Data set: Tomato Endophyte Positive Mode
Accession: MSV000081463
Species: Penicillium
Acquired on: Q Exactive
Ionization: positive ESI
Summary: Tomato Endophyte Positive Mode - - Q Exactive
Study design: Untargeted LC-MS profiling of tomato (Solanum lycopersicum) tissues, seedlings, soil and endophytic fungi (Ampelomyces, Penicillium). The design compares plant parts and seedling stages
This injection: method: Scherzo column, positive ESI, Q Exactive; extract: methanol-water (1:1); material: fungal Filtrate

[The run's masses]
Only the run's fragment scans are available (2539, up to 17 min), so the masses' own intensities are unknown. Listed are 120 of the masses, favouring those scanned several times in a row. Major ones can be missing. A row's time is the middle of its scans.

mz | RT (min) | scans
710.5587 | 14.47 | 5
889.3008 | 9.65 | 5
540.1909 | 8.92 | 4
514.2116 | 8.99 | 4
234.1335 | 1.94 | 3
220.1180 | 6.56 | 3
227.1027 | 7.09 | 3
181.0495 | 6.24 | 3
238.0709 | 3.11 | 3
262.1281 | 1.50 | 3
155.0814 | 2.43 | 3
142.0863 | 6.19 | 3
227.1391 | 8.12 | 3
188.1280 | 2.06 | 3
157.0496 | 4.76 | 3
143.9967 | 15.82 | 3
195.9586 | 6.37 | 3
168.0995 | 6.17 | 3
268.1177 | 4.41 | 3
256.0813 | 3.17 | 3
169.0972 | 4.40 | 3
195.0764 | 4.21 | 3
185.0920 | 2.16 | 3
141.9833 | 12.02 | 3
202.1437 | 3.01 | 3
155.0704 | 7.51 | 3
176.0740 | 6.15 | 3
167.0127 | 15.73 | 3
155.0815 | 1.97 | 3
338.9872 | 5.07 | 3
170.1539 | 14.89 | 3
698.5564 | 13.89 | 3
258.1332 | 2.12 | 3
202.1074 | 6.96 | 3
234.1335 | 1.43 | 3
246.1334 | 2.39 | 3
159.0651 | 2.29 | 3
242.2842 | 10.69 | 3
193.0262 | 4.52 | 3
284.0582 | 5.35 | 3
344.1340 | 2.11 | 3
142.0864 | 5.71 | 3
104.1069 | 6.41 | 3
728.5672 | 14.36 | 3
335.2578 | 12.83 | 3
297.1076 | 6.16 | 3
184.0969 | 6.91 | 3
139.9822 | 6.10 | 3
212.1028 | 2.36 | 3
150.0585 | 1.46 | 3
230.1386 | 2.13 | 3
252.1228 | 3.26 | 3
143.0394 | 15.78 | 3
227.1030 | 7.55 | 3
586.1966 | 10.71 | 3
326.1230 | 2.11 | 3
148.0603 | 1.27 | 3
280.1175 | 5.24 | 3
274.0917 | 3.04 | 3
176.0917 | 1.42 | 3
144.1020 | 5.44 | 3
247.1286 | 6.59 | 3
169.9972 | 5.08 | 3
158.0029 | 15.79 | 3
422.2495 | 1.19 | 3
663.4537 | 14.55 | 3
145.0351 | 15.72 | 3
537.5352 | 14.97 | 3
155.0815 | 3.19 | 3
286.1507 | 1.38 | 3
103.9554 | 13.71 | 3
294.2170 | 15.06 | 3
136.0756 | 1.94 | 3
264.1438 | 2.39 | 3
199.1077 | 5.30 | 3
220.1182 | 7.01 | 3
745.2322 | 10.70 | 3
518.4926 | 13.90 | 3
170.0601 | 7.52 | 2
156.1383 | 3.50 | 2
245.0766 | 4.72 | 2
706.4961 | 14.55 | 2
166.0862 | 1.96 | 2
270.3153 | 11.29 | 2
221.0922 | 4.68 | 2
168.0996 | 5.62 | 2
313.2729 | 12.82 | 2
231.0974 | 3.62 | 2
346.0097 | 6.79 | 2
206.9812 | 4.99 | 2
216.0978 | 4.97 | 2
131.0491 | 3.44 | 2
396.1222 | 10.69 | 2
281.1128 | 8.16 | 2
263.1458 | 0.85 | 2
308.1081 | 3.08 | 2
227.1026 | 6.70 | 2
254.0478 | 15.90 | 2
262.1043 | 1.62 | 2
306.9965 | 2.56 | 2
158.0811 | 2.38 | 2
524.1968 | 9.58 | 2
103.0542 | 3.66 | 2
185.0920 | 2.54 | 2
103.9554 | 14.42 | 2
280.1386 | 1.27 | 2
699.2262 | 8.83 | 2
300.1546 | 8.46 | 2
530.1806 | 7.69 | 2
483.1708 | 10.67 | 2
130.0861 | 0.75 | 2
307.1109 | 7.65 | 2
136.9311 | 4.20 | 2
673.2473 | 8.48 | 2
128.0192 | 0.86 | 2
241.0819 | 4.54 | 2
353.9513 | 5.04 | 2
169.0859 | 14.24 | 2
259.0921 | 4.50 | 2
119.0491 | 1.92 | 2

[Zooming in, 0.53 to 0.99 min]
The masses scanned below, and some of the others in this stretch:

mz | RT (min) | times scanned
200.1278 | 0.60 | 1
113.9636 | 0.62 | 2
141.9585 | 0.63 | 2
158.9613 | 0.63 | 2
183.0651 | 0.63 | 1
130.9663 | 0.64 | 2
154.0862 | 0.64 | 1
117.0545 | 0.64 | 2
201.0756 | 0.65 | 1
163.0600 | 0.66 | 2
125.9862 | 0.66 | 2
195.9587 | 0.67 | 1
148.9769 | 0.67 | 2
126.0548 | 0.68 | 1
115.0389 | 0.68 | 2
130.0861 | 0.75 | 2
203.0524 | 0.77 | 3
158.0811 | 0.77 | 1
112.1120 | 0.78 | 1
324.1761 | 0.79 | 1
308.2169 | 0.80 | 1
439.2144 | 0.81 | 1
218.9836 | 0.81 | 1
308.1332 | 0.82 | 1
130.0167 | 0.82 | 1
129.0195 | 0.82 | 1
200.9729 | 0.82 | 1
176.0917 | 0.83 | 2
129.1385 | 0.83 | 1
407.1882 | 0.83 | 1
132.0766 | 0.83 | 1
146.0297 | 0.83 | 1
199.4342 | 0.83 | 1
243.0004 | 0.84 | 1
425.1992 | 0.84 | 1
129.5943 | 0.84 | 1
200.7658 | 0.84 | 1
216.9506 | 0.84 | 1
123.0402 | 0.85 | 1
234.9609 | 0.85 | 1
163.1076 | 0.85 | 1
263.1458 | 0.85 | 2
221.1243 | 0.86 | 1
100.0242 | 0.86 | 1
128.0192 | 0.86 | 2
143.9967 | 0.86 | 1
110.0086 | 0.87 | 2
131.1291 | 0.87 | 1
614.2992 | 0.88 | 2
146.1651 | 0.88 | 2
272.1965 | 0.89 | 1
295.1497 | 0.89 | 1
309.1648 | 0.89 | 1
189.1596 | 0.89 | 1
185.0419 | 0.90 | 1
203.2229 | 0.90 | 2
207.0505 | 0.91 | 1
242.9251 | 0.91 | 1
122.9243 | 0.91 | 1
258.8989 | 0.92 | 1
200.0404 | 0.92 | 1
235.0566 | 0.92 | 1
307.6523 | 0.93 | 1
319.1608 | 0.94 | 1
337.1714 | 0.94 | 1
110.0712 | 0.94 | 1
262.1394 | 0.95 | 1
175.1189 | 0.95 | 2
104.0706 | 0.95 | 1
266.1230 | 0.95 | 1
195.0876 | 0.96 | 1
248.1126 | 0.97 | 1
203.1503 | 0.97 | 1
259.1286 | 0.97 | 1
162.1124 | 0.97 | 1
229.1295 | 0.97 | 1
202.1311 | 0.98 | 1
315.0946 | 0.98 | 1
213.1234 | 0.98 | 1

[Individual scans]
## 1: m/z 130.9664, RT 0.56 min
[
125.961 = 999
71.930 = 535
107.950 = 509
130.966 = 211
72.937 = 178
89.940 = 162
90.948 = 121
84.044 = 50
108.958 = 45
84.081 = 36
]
Reads as inorganic or metal-containing ion. Estimated probability 0.80.

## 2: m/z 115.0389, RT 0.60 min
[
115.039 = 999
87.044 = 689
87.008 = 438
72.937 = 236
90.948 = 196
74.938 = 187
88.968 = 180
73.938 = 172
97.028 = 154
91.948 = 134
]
Mass differences fit H2O to 97.028, CO to 87.044, C2H4 to 87.008. Small ions: 97.028 C5H5O2+, 87.044 C4H7O2+, 87.008 C3H3O3+. No confident formula. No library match.

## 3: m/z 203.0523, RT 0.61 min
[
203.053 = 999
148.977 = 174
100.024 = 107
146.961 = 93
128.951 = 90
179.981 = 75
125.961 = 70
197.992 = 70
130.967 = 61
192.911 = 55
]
Ion formula probably C6H12NaO6+. Another ion of the same compound would help confirm this.

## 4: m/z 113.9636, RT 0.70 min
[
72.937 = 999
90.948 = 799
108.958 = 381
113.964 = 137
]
Probably not a sample metabolite as such: iron adduct ion, FeC2H4NO+. Estimated probability 0.97.

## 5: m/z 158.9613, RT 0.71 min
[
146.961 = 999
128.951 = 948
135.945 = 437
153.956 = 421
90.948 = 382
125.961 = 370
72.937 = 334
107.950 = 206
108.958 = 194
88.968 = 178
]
Reads as salt cluster ion. Estimated probability 0.80.

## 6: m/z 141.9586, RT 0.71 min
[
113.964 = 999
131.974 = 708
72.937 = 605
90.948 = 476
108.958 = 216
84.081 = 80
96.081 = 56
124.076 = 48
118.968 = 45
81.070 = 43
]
Reads as inorganic or metal-containing ion. Estimated probability 0.80.

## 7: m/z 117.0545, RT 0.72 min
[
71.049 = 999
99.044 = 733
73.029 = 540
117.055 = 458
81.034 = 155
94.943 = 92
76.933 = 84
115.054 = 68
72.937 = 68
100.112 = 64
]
Likely formula C5H8O3 ([M+H]+, ion C5H9O3+). Estimated probability 0.73.
Fragment ions:
  m/z 117.055 C5H9O3+ (precursor)
  m/z 99.044 C5H7O2+ loss of H2O
  m/z 81.034 C5H5O+ loss of 2 H2O
  m/z 73.029 C3H5O2+ loss of C2H4O
  m/z 71.049 C4H7O+ loss of CH2O2

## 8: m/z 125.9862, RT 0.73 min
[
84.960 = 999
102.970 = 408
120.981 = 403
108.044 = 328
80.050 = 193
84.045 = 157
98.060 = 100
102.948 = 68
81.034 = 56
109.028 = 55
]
Probably not a sample metabolite as such: calcium adduct ion, CaC3H4NO2+. Estimated probability 0.65.

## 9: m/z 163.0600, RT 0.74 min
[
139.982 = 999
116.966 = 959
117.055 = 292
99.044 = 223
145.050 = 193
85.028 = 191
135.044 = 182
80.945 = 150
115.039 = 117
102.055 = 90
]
The ion is C6H11O5+. Much of the strong signal is not assigned to this ion.

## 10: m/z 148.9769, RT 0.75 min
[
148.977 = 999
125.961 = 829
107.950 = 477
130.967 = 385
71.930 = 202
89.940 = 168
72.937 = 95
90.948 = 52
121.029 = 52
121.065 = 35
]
Probably not a sample metabolite as such: iron adduct ion, FeC2H7NO3+. Estimated probability 0.97.

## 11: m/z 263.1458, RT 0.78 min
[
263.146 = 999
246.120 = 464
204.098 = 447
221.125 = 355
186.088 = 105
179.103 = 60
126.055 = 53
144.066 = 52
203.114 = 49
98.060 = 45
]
Tentatively Streptidine, NC(N)=NC1C(O)C(O)C(O)C(N=C(N)N)C1O (C8H18N6O4, [M+H]+). Estimated probability 0.54.
Fragment ions:
  m/z 263.146 C8H19N6O4+ (precursor)
  m/z 246.120 C8H16N5O4+ loss of NH3
  m/z 221.125 C7H17N4O4+ loss of CH2N2
  m/z 204.098 C7H14N3O4+ loss of CH5N3
  m/z 203.114 C7H15N4O3+ loss of CH4N2O
  m/z 186.088 C7H12N3O3+ loss of CH7N3O
  m/z 179.103 C6H15N2O4+ loss of C2H4N4
  m/z 98.060 C5H8NO+ loss of C3H11N5O3
Structure candidates for C8H18N6O4 [M+H]+, most likely first:
  54% Streptidine, NC(N)=NC1C(O)C(O)C(O)C(N=C(N)N)C1O
  5% NN=CNC1C(O)C(O)C(O)C(N=C(N)N)C1O
  41% none of these

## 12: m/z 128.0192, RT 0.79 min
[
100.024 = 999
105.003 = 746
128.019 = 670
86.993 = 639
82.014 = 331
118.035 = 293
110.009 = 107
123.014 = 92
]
Probably not a sample metabolite as such: magnesium adduct ion, MgC3H6NO3+. Estimated probability 0.73.

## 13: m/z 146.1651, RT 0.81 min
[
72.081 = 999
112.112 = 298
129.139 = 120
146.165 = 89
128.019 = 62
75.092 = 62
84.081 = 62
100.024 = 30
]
C7H19N3, seen as [M+H]+. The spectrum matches spermidine, NCCCCNCCCN (MSI level 2).
Fragment ions:
  m/z 146.165 C7H20N3+ (precursor)
  m/z 129.139 C7H17N2+ loss of NH3
  m/z 75.092 C3H11N2+ loss of C4H9N
  m/z 72.081 C4H10N+ loss of C3H10N2

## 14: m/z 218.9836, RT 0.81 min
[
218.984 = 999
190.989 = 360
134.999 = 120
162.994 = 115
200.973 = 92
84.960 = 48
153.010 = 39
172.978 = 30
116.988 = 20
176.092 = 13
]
Probably not a sample metabolite as such: calcium adduct ion, CaC8H5NO4+. This scan alone may not settle the call. Estimated probability 0.85.

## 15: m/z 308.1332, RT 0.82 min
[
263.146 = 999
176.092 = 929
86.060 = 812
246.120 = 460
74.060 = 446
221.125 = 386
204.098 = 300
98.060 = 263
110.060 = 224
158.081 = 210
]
Mass differences fit C5H8O4 to 176.092. Small ions: 158.081 C7H12NO3+, 110.060 C6H8NO+, 98.060 C5H8NO+, 86.060 C4H8NO+, 74.060 C3H8NO+. No confident formula. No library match.

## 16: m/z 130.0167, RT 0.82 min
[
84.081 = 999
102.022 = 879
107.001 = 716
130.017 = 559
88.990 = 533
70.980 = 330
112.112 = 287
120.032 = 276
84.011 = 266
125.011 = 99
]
Mass differences fit CO to 102.022, CH2O2 to 84.011. No confident formula. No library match.

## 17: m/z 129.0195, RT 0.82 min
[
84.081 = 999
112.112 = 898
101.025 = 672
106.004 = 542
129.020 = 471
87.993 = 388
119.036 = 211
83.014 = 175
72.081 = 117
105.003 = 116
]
Mass differences fit CO to 101.025, CH2O2 to 83.014. No confident formula. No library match.

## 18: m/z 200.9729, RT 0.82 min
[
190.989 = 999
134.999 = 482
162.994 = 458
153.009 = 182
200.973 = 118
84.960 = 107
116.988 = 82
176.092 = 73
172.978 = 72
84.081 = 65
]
Probably not a sample metabolite as such: calcium adduct ion, CaC8H3NO3+. Estimated probability 0.88.

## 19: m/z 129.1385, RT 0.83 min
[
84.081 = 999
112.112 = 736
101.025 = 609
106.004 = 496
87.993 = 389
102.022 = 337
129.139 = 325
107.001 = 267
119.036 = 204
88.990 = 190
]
Elutes with scan 13, and together they fit one molecule, C7H19N3, as [M+H]+ there and [M+H-NH3]+ here. So this ion is probably C7H17N2+.

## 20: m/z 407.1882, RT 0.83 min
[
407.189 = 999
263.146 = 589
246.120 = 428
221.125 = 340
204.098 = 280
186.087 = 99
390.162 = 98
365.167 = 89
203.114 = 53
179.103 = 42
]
Ion formula probably C14H27N6O8+. Estimated probability 0.50.
Fragment ions:
  m/z 407.189 C14H27N6O8+ (precursor)
  m/z 390.162 C14H24N5O8+ loss of NH3
  m/z 365.167 C13H25N4O8+ loss of CH2N2
  m/z 263.146 C8H19N6O4+ loss of C6H8O4
  m/z 246.120 C8H16N5O4+ loss of C6H11NO4
  m/z 221.125 C7H17N4O4+ loss of C7H10N2O4
  m/z 204.098 C7H14N3O4+
  m/z 203.114 C7H15N4O3+
  m/z 186.087 C7H12N3O3+
  m/z 179.103 C6H15N2O4+

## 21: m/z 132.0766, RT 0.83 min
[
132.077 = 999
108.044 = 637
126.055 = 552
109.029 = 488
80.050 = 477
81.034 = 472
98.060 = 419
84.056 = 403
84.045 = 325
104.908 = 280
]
Ion formula probably C4H10N3O2+. The call may need more than this one scan. Much of the strong signal is not assigned to this ion.

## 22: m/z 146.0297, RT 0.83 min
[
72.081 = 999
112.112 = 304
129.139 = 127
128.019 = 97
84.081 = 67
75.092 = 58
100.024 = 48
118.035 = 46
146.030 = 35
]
No confident formula. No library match.

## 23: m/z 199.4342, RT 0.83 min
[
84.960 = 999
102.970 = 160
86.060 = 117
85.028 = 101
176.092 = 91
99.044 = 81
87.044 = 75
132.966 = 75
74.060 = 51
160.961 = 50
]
No confident formula. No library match.

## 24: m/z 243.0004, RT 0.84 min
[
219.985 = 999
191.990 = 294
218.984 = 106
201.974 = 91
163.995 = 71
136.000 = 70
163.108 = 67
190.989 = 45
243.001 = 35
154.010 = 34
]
Reads as inorganic or metal-containing ion. Estimated probability 0.80.

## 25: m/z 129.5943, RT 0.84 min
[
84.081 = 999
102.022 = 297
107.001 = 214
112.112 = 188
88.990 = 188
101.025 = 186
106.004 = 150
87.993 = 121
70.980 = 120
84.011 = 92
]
No confident formula. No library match.

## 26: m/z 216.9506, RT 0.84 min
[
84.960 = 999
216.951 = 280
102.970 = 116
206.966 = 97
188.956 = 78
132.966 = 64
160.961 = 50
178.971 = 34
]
Reads as inorganic or metal-containing ion. Estimated probability 0.80.

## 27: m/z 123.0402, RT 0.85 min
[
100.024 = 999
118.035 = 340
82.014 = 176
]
Probably not a sample metabolite as such: magnesium adduct ion, MgC4H7N2O+. Estimated probability 0.89.

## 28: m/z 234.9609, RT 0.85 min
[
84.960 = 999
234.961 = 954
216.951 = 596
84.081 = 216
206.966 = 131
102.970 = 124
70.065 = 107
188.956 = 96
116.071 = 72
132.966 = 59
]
Reads as inorganic or metal-containing ion. This scan alone may not settle the call. Estimated probability 0.78.

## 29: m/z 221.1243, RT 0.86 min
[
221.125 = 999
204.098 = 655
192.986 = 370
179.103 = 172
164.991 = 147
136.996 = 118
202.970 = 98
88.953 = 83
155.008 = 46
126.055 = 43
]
Tentatively 1D-3-amino-1-guanidino-1,3-dideoxy-scyllo-inositol, N=C(N)NC1C(O)C(N)C(O)C(O)C1O or a related isomer (C7H16N4O4, [M+H]+). Estimated probability 0.50.
Fragment ions:
  m/z 221.125 C7H17N4O4+ (precursor)
  m/z 204.098 C7H14N3O4+ loss of NH3
  m/z 179.103 C6H15N2O4+ loss of CH2N2
  m/z 126.055 C6H8NO2+
Structure candidates for C7H16N4O4 [M+H]+, most likely first:
  40% 1D-3-amino-1-guanidino-1,3-dideoxy-scyllo-inositol, N=C(N)NC1C(O)C(N)C(O)C(O)C1O
  4% N=C(N)NC1C(N)C(O)C(O)C(O)C1O (in silico)
  56% none of these

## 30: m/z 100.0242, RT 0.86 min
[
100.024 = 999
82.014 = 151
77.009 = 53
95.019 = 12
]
Probably not a sample metabolite as such: magnesium adduct ion, MgC2H6NO2+. Estimated probability 0.55.

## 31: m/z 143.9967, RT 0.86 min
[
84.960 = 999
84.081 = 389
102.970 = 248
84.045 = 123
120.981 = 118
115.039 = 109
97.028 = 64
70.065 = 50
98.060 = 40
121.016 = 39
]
Reads as inorganic or metal-containing ion. Estimated probability 0.80.

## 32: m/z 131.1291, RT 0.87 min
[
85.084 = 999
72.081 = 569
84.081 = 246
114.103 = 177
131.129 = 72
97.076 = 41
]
Likely Agmatine, N=C(N)NCCCCN (C5H14N4, [M+H]+).

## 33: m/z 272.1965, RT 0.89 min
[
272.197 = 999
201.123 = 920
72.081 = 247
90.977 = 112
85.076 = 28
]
Candidate ion formulas, none certain: C13H26N3O3+, score 0.76. Top candidate: [M+H]+ of C13H25N3O3. If C13H26N3O3+: assigned ions: 201.123 C9H17N2O3+, 72.081 C4H10N+. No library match.

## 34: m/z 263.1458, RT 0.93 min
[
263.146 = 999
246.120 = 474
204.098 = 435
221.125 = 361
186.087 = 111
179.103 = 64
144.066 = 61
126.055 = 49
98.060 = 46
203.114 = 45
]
Tentatively Streptidine, NC(N)=NC1C(O)C(O)C(O)C(N=C(N)N)C1O (C8H18N6O4, [M+H]+). Estimated probability 0.53.
Fragment ions:
  m/z 263.146 C8H19N6O4+ (precursor)
  m/z 246.120 C8H16N5O4+ loss of NH3
  m/z 221.125 C7H17N4O4+ loss of CH2N2
  m/z 204.098 C7H14N3O4+ loss of CH5N3
  m/z 203.114 C7H15N4O3+ loss of CH4N2O
  m/z 186.087 C7H12N3O3+ loss of CH7N3O
  m/z 179.103 C6H15N2O4+ loss of C2H4N4
  m/z 98.060 C5H8NO+ loss of C3H11N5O3
Structure candidates for C8H18N6O4 [M+H]+, most likely first:
  53% Streptidine, NC(N)=NC1C(O)C(O)C(O)C(N=C(N)N)C1O
  5% NN=CNC1C(O)C(O)C(O)C(N=C(N)N)C1O
  42% none of these

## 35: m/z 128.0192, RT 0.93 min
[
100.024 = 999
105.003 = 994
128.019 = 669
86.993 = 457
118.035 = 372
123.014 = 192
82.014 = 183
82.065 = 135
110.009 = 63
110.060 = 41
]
Probably not a sample metabolite as such: magnesium adduct ion, MgC3H6NO3+. Estimated probability 0.67.

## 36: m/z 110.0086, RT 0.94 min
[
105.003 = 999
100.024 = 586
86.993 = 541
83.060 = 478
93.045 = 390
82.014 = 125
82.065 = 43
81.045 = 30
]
Probably not a sample metabolite as such: magnesium adduct ion, MgC3H4NO2+. Estimated probability 0.80.

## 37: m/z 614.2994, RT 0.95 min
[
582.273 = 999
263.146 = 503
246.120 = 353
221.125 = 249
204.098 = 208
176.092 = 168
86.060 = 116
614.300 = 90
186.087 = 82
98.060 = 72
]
Mass differences fit CH4O to 582.273. Small ions: 98.060 C5H8NO+, 86.060 C4H8NO+. No confident formula. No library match.

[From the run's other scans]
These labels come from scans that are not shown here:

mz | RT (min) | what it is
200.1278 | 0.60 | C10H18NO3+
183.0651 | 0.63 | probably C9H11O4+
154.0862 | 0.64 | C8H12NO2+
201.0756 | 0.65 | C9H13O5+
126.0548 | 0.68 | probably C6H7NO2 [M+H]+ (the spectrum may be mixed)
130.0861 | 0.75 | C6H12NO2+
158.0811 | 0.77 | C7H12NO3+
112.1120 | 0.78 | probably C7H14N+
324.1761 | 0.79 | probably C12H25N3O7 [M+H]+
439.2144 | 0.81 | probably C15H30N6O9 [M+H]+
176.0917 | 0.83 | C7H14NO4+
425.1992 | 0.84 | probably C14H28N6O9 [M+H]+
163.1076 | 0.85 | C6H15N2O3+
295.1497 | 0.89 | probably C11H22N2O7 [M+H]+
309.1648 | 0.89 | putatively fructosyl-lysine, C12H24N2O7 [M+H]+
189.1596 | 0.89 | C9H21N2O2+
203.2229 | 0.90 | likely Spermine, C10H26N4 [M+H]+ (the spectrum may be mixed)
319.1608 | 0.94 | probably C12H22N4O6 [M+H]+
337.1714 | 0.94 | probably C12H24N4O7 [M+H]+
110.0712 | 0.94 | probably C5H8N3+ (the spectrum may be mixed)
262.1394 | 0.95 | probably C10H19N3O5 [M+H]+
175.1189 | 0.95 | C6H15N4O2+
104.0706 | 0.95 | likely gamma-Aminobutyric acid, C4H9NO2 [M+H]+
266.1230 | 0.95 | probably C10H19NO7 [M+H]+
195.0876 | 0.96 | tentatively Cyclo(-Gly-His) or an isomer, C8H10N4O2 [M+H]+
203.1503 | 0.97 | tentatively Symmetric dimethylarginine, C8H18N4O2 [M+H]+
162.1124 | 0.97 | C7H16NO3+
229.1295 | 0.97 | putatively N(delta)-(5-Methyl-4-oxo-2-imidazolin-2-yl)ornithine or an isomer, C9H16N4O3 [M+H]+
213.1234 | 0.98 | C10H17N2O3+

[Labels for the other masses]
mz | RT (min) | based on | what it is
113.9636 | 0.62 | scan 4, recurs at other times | probably an iron adduct ion (perhaps background, or a peak's tail)
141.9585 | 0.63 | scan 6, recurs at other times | probably an inorganic or metal-containing ion (perhaps background, or a peak's tail)
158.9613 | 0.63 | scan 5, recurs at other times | probably a salt cluster ion (perhaps background, or a peak's tail)
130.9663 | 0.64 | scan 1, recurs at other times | probably an inorganic or metal-containing ion (perhaps background, or a peak's tail)
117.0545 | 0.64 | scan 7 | probably C5H8O3 [M+H]+
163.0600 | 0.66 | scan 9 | probably C6H11O5+ (the spectrum may be mixed)
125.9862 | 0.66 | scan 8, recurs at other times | probably a calcium adduct ion (perhaps background, or a peak's tail)
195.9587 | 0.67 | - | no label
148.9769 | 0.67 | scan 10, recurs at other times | probably an iron adduct ion (perhaps background, or a peak's tail)
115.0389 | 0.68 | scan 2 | no label
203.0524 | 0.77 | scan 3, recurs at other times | tentatively C6H12NaO6+ (perhaps background, or a peak's tail)
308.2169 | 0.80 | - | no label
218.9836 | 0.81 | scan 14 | probably a calcium adduct ion
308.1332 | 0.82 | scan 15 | no label
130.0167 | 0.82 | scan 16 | no label
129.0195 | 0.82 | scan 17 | no label
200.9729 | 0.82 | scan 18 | probably a calcium adduct ion
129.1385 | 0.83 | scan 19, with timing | probably [M+H-NH3]+ of the molecule that gives 146.1651 (putatively spermidine)
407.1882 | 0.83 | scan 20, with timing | probably [M+H-H2O]+ of the molecule that gives 425.1992 (C14H28N6O9)
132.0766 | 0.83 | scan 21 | tentatively C4H10N3O2+ (the spectrum may be mixed)
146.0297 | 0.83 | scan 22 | no label
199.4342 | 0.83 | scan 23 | no label
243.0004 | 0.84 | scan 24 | probably an inorganic or metal-containing ion
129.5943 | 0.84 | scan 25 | no label
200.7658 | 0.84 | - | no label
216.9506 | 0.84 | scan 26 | probably an inorganic or metal-containing ion
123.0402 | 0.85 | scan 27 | probably a magnesium adduct ion
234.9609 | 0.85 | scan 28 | probably an inorganic or metal-containing ion
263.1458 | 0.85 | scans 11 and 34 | tentatively Streptidine, C8H18N6O4 [M+H]+
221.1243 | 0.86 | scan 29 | tentatively 1D-3-amino-1-guanidino-1,3-dideoxy-scyllo-inositol or an isomer, C7H16N4O4 [M+H]+
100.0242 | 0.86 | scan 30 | probably a magnesium adduct ion
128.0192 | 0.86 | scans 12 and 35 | probably a magnesium adduct ion
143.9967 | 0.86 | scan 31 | probably an inorganic or metal-containing ion
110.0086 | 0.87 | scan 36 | probably a magnesium adduct ion
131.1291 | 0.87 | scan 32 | likely Agmatine, C5H14N4 [M+H]+
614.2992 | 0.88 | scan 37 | no label
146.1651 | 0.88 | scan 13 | putatively spermidine, C7H19N3 [M+H]+
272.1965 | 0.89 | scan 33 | no label
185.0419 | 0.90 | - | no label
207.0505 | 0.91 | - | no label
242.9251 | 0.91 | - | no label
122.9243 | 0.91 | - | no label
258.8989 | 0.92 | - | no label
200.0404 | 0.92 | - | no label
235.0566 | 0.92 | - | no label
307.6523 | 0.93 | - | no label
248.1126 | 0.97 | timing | probably [M+H-H2O]+ of the molecule that gives 266.1230 (C10H19NO7)
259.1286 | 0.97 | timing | probably [M+H-2H2O]+ of the molecule that gives 295.1497 (C11H22N2O7)
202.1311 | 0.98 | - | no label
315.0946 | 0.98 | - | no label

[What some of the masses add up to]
- At 0.84 min, 2 masses probably come from one molecule, C14H28N6O9: 425.1992 [M+H]+ and 407.1882 [M+H-H2O]+.
- At 0.88 min, 2 masses probably come from one molecule, putatively spermidine (C7H19N3): 146.1651 [M+H]+ and 129.1385 [M+H-NH3]+.
- At 0.89 min, 2 masses probably come from one molecule, C11H22N2O7: 295.1497 [M+H]+ and 259.1286 [M+H-2H2O]+.
- At 0.95 min, 2 masses probably come from one molecule, C10H19NO7: 266.1230 [M+H]+ and 248.1126 [M+H-H2O]+.